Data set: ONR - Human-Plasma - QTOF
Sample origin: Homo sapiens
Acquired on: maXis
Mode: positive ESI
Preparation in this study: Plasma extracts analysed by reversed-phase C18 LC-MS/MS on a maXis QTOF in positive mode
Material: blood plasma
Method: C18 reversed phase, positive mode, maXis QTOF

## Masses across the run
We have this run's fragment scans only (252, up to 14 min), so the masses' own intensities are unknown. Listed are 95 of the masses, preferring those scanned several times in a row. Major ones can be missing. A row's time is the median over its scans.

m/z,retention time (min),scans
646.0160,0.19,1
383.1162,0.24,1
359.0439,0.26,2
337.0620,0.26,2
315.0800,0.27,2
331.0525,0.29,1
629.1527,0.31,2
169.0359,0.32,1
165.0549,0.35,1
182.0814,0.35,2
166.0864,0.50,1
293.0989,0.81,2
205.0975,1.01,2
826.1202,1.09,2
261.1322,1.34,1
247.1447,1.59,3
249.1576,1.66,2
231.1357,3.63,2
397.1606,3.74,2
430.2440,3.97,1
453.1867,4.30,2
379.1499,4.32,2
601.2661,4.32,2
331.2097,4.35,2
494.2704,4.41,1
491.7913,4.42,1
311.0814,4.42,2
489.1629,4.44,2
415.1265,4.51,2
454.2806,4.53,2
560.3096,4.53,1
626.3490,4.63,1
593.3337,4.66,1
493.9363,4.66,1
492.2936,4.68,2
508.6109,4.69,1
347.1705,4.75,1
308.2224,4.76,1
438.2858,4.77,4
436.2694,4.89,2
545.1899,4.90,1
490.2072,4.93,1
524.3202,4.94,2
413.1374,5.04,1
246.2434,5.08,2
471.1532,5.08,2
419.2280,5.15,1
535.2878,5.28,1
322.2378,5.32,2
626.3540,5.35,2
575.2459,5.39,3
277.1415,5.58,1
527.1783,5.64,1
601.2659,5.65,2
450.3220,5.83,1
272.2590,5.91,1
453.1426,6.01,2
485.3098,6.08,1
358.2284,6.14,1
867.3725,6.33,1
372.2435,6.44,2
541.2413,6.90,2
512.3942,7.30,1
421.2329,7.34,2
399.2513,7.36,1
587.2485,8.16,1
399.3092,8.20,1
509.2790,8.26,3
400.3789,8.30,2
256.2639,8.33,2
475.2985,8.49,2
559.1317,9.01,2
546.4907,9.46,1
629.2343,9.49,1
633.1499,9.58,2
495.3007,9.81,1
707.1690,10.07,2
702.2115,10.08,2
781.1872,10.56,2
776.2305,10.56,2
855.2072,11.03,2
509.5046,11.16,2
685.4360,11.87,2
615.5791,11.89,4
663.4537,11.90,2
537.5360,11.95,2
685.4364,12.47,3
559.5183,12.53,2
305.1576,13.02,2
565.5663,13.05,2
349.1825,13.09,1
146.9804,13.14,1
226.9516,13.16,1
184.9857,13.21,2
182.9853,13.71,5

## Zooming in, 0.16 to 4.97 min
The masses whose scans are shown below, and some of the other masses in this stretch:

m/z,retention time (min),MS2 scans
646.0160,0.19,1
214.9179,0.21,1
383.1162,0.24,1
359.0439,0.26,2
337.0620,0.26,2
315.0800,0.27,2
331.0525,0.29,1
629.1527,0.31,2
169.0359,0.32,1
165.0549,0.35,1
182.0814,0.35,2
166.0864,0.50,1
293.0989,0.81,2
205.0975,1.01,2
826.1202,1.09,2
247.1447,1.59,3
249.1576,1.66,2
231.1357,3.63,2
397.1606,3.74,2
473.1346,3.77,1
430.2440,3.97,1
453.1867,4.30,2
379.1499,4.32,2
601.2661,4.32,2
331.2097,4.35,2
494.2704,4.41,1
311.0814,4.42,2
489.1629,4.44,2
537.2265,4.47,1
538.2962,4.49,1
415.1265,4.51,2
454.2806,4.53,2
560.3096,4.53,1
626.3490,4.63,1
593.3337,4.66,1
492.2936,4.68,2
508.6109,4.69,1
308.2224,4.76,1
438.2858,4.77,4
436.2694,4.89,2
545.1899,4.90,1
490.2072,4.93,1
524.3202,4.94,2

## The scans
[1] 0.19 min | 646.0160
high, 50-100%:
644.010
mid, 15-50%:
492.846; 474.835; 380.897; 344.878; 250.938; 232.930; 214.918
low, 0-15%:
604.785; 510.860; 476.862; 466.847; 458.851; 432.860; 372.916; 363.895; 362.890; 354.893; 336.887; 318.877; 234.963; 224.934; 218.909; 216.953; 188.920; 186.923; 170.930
Reads as inorganic or metal-containing ion. Estimated probability 0.80.

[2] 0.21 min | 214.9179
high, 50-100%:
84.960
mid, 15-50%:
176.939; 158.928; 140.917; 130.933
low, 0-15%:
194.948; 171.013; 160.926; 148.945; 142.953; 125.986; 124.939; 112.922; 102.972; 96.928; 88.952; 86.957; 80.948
Reads as inorganic or metal-containing ion. Estimated probability 0.80.

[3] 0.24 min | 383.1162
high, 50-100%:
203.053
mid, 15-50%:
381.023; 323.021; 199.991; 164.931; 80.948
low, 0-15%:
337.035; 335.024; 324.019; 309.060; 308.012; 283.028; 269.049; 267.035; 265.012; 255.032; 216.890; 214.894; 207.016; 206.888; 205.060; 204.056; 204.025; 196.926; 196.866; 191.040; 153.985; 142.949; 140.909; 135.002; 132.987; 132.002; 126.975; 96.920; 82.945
Best ion formula, uncertain: C12H24NaO12+. Estimated probability 0.80. Class: Fatty Acyls.
Peak assignments: 203.053 C6H12NaO6+ | 269.049 C6H14NaO10+ | 283.028 C6H12NaO11+

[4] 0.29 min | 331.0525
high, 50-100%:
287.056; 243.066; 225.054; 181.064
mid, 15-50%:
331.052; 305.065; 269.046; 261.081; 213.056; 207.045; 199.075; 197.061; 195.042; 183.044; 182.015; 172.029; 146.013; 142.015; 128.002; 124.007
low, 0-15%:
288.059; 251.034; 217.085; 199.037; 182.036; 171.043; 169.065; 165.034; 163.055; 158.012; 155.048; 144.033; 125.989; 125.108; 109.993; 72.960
Likely calcium adduct ion: CaC12H19O6S+. Estimated probability 0.72.

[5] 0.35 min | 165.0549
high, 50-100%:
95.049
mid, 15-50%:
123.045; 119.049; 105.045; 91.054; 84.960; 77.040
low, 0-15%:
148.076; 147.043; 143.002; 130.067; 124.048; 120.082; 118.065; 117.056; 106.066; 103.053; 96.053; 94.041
The ion is C9H9O3+. A better scan would help confirm this. Estimated probability 0.98.
Peak assignments: 77.040 C6H5+ | 91.054 C7H7+ | 95.049 C6H7O+ | 119.049 C8H7O+ | 123.045 C7H7O2+

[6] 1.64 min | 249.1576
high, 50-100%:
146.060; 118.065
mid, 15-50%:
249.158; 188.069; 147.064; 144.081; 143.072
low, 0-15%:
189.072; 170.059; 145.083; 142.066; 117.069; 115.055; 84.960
Low-mass fragments fit 118.065 C8H8N+.

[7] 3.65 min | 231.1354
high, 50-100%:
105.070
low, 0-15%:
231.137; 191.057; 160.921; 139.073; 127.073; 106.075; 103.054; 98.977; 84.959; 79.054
C11H15N6+; most likely C11H14N6 as [M+H]+. No structure assigned. Estimated probability 0.79. Class: Benzene and substituted derivatives.
Peak assignments: 79.054 C6H7+ | 231.137 C11H15N6+ precursor
Chance of each structure for C11H14N6 [M+H]+: 2-N-[(2-methylphenyl)methyl]-1,3,5-triazine-2,4,6-triamine, Cc1ccccc1CNc1nc(N)nc(N)n1, p=0.50 | 2-N-[(4-methylphenyl)methyl]-1,3,5-triazine-2,4,6-triamine, Cc1ccc(CNc2nc(N)nc(N)n2)cc1, p=0.04 | other, p=0.46

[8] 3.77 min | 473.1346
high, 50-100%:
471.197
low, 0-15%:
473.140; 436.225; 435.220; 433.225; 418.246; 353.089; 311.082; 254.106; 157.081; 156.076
The ion is C18H25N4O9S+. A better scan would help confirm this. Some main peaks are unassigned, so the spectrum may be mixed.

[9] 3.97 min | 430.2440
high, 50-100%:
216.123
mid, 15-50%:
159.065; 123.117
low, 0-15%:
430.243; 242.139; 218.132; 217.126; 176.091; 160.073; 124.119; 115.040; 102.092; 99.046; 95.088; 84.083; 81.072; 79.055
[M+H]+ of C21H35NO8, probably COC(=O)CCC(=O)OCCN1C(C)(C)CC(OC(=O)CCC(=O)OC)CC1(C)C. Estimated probability 0.78.
Peak assignments: 102.092 C5H12NO+ | 115.040 C5H7O3+ | 123.117 C9H15+ | 159.065 C7H11O4+ | 216.123 C10H18NO4+ | 242.139 C12H20NO4+ | 430.243 C21H36NO8+ precursor
Chance of each structure for C21H35NO8 [M+H]+: COC(=O)CCC(=O)OCCN1C(C)(C)CC(OC(=O)CCC(=O)OC)CC1(C)C, p=0.78 | other, p=0.22

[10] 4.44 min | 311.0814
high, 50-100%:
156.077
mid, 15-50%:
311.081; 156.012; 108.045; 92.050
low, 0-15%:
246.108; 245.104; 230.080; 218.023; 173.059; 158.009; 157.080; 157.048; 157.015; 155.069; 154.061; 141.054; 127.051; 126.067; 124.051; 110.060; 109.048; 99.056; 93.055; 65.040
[M+H]+ of C12H14N4O4S, probably Sulfadimethoxine, COc1cc(NS(=O)(=O)c2ccc(N)cc2)nc(OC)n1. Estimated probability 0.79. Class: Benzene and substituted derivatives.
Peak assignments: 92.050 C6H6N+ | 108.045 C6H6NO+ | 154.061 C6H8N3O2+ | 156.012 C6H6NO2S+ | 156.077 C6H10N3O2+ | 218.023 C6H8N3O4S+ | 245.104 C12H13N4O2+ | 311.081 C12H15N4O4S+ precursor
Chance of each structure for C12H14N4O4S [M+H]+: Sulfadimethoxine, COc1cc(NS(=O)(=O)c2ccc(N)cc2)nc(OC)n1, p=0.79 | sulphamoprine, COc1cc(OC)nc(NS(=O)(=O)c2ccc(N)cc2)n1, p=0.09 | Sulfadoxine, COc1ncnc(NS(=O)(=O)c2ccc(N)cc2)c1OC, p=0.05 | other, p=0.07

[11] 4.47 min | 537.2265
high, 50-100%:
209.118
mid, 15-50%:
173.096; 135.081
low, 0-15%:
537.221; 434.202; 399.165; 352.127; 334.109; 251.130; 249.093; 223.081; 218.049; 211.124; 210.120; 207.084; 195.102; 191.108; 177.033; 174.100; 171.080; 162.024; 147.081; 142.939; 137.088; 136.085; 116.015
C26H37N2O8S+; most likely C26H36N2O8S as [M+H]+. No structure assigned. Estimated probability 0.80.
Peak assignments: 135.081 C9H11O+ | 173.096 C12H13O+ | 191.108 C12H15O2+ | 209.118 C12H17O3+ | 218.049 C8H12NO4S+ | 223.081 C8H15O7+
Chance of each structure for C26H36N2O8S [M+H]+: CC(C)(c1ccc(OCC(O)CO)cc1)c1ccc(OCC(O)CSCC(N)C(=O)NCC(=O)O)cc1 (in silico), p=0.16 | other, p=0.84

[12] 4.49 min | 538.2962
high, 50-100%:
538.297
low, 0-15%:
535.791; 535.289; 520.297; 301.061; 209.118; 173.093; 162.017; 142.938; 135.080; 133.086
Low-mass fragments fit 173.093 C7H13N2O3+, 135.080 C9H11O+, 133.086 C6H13O3+. Commonly read as 133.086 (polyethylene glycol unit), though other structures fit.

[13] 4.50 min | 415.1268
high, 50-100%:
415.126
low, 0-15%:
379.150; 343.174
Best ion formula, uncertain: C25H25ClNaS+. A better scan would help confirm this. Estimated probability 0.87.
Peak assignments: 379.150 C25H24NaS+ | 415.126 C25H25ClNaS+ precursor

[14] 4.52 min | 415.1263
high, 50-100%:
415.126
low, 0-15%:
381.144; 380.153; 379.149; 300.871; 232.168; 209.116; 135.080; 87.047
Best ion formula, uncertain: C25H25ClNaS+. A better scan would help confirm this.

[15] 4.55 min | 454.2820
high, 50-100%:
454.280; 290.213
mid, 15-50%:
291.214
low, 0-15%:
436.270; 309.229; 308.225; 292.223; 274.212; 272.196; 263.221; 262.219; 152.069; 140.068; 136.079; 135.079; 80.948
Losses from the precursor: C6H10O4 to 308.225.

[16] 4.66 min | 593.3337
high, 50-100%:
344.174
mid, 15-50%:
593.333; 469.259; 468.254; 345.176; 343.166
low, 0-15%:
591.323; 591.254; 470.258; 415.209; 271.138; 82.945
C33H45N4O6+; most likely C33H44N4O6 as [M+H]+. No structure assigned. Estimated probability 0.73. Class: Tetrapyrroles and derivatives.
Peak assignments: 343.166 C19H23N2O4+ | 344.174 C19H24N2O4+• | 468.254 C31H34NO3+ | 469.259 C28H37O6+ | 593.333 C33H45N4O6+ precursor
Chance of each structure for C33H44N4O6 [M+H]+: CCC1=C(C)C(Cc2[nH]c(C=C3N=C(CC4NC(=O)C(C)C4CC)C(C)=C3CCC(=O)O)c(CCC(=O)O)c2C)NC1=O (in silico), p=0.16 | other, p=0.84

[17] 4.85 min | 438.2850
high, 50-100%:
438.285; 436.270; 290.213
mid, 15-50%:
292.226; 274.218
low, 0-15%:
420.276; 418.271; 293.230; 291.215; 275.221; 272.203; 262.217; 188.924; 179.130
Best ion formula, uncertain: C24H40NO6+. A better scan would help confirm this.

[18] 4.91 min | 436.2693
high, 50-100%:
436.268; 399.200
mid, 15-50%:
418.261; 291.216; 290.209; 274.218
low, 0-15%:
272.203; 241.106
C24H38NO6+; most likely C24H37NO6 as [M+H]+. No structure assigned. A better scan would help confirm this. Estimated probability 0.70.
Peak assignments: 274.218 C18H28NO+ | 291.216 C15H31O5+ | 418.261 C24H36NO5+ | 436.268 C24H38NO6+ precursor

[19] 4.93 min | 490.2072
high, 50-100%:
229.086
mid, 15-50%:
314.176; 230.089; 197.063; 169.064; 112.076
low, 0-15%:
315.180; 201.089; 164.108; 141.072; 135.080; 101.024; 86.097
C25H32NO9+; most likely C25H31NO9 as [M+H]+. No structure assigned. Estimated probability 0.88. Class: Organooxygen compounds.
Peak assignments: 86.097 C5H12N+ | 101.024 C4H5O3+ | 112.076 C6H10NO+ | 164.108 C10H14NO+ | 169.064 C12H9O+ | 229.086 C14H13O3+ | 314.176 C19H24NO3+
Chance of each structure for C25H31NO9 [M+H]+: COc1cc(C=CC=CC=CC(=O)N2CCCCC2)ccc1OC1OC(C(=O)O)C(O)C(O)C1O (in silico), p=0.15 | other, p=0.85

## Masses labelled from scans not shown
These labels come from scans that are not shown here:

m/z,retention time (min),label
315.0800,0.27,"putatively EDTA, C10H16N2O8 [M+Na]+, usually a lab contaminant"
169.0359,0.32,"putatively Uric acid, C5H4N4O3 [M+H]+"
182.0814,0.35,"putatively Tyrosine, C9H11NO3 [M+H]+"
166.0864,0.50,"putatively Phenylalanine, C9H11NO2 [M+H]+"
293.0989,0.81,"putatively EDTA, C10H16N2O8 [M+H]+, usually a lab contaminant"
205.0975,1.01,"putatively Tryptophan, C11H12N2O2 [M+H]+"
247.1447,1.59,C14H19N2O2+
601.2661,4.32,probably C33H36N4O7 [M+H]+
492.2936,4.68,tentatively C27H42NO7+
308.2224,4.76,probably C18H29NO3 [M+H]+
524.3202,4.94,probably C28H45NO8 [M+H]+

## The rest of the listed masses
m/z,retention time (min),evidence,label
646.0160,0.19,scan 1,probably an inorganic or metal-containing ion
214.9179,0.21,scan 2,probably an inorganic or metal-containing ion
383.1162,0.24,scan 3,tentatively C12H24NaO12+
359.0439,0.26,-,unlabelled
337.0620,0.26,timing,"probably [M+2Na-H]+ of the molecule that gives 315.0800 (putatively EDTA), usually a lab contaminant"
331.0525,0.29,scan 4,probably a calcium adduct ion
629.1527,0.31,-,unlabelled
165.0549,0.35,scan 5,probably C9H9O3+
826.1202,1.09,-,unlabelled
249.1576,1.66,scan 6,unlabelled
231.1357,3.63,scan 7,probably C11H14N6 [M+H]+
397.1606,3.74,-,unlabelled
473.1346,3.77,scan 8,probably C18H25N4O9S+ (the spectrum may be mixed)
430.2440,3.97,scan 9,"likely COC(=O)CCC(=O)OCCN1C(C)(C)CC(OC(=O)CCC(=O)OC)CC1(C)C, C21H35NO8 [M+H]+, usually a lab contaminant"
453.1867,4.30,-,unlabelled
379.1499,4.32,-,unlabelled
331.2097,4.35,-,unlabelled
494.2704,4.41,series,"likely a PEG-type polymer or detergent, in a series 44.026 Da apart in neutral mass"
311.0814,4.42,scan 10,"likely Sulfadimethoxine, C12H14N4O4S [M+H]+, often an added standard"
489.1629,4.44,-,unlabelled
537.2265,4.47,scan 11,probably C26H36N2O8S [M+H]+
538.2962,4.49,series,"likely a PEG-type polymer or detergent, in a series 44.026 Da apart in neutral mass"
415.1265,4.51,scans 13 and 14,tentatively C25H25ClNaS+
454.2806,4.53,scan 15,unlabelled
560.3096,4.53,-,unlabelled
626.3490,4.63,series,"likely a PEG-type polymer or detergent, in a series 44.026 Da apart in neutral mass"
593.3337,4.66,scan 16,probably C33H44N4O6 [M+H]+
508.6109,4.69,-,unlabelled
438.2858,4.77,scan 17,tentatively C24H40NO6+
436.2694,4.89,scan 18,probably C24H37NO6 [M+H]+
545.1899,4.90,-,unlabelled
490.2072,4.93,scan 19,probably C25H31NO9 [M+H]+

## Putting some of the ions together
- At 0.27 min, 2 masses probably come from one molecule, putatively EDTA (C10H16N2O8), usually a lab contaminant: 315.0800 [M+Na]+ and 337.0620 [M+2Na-H]+.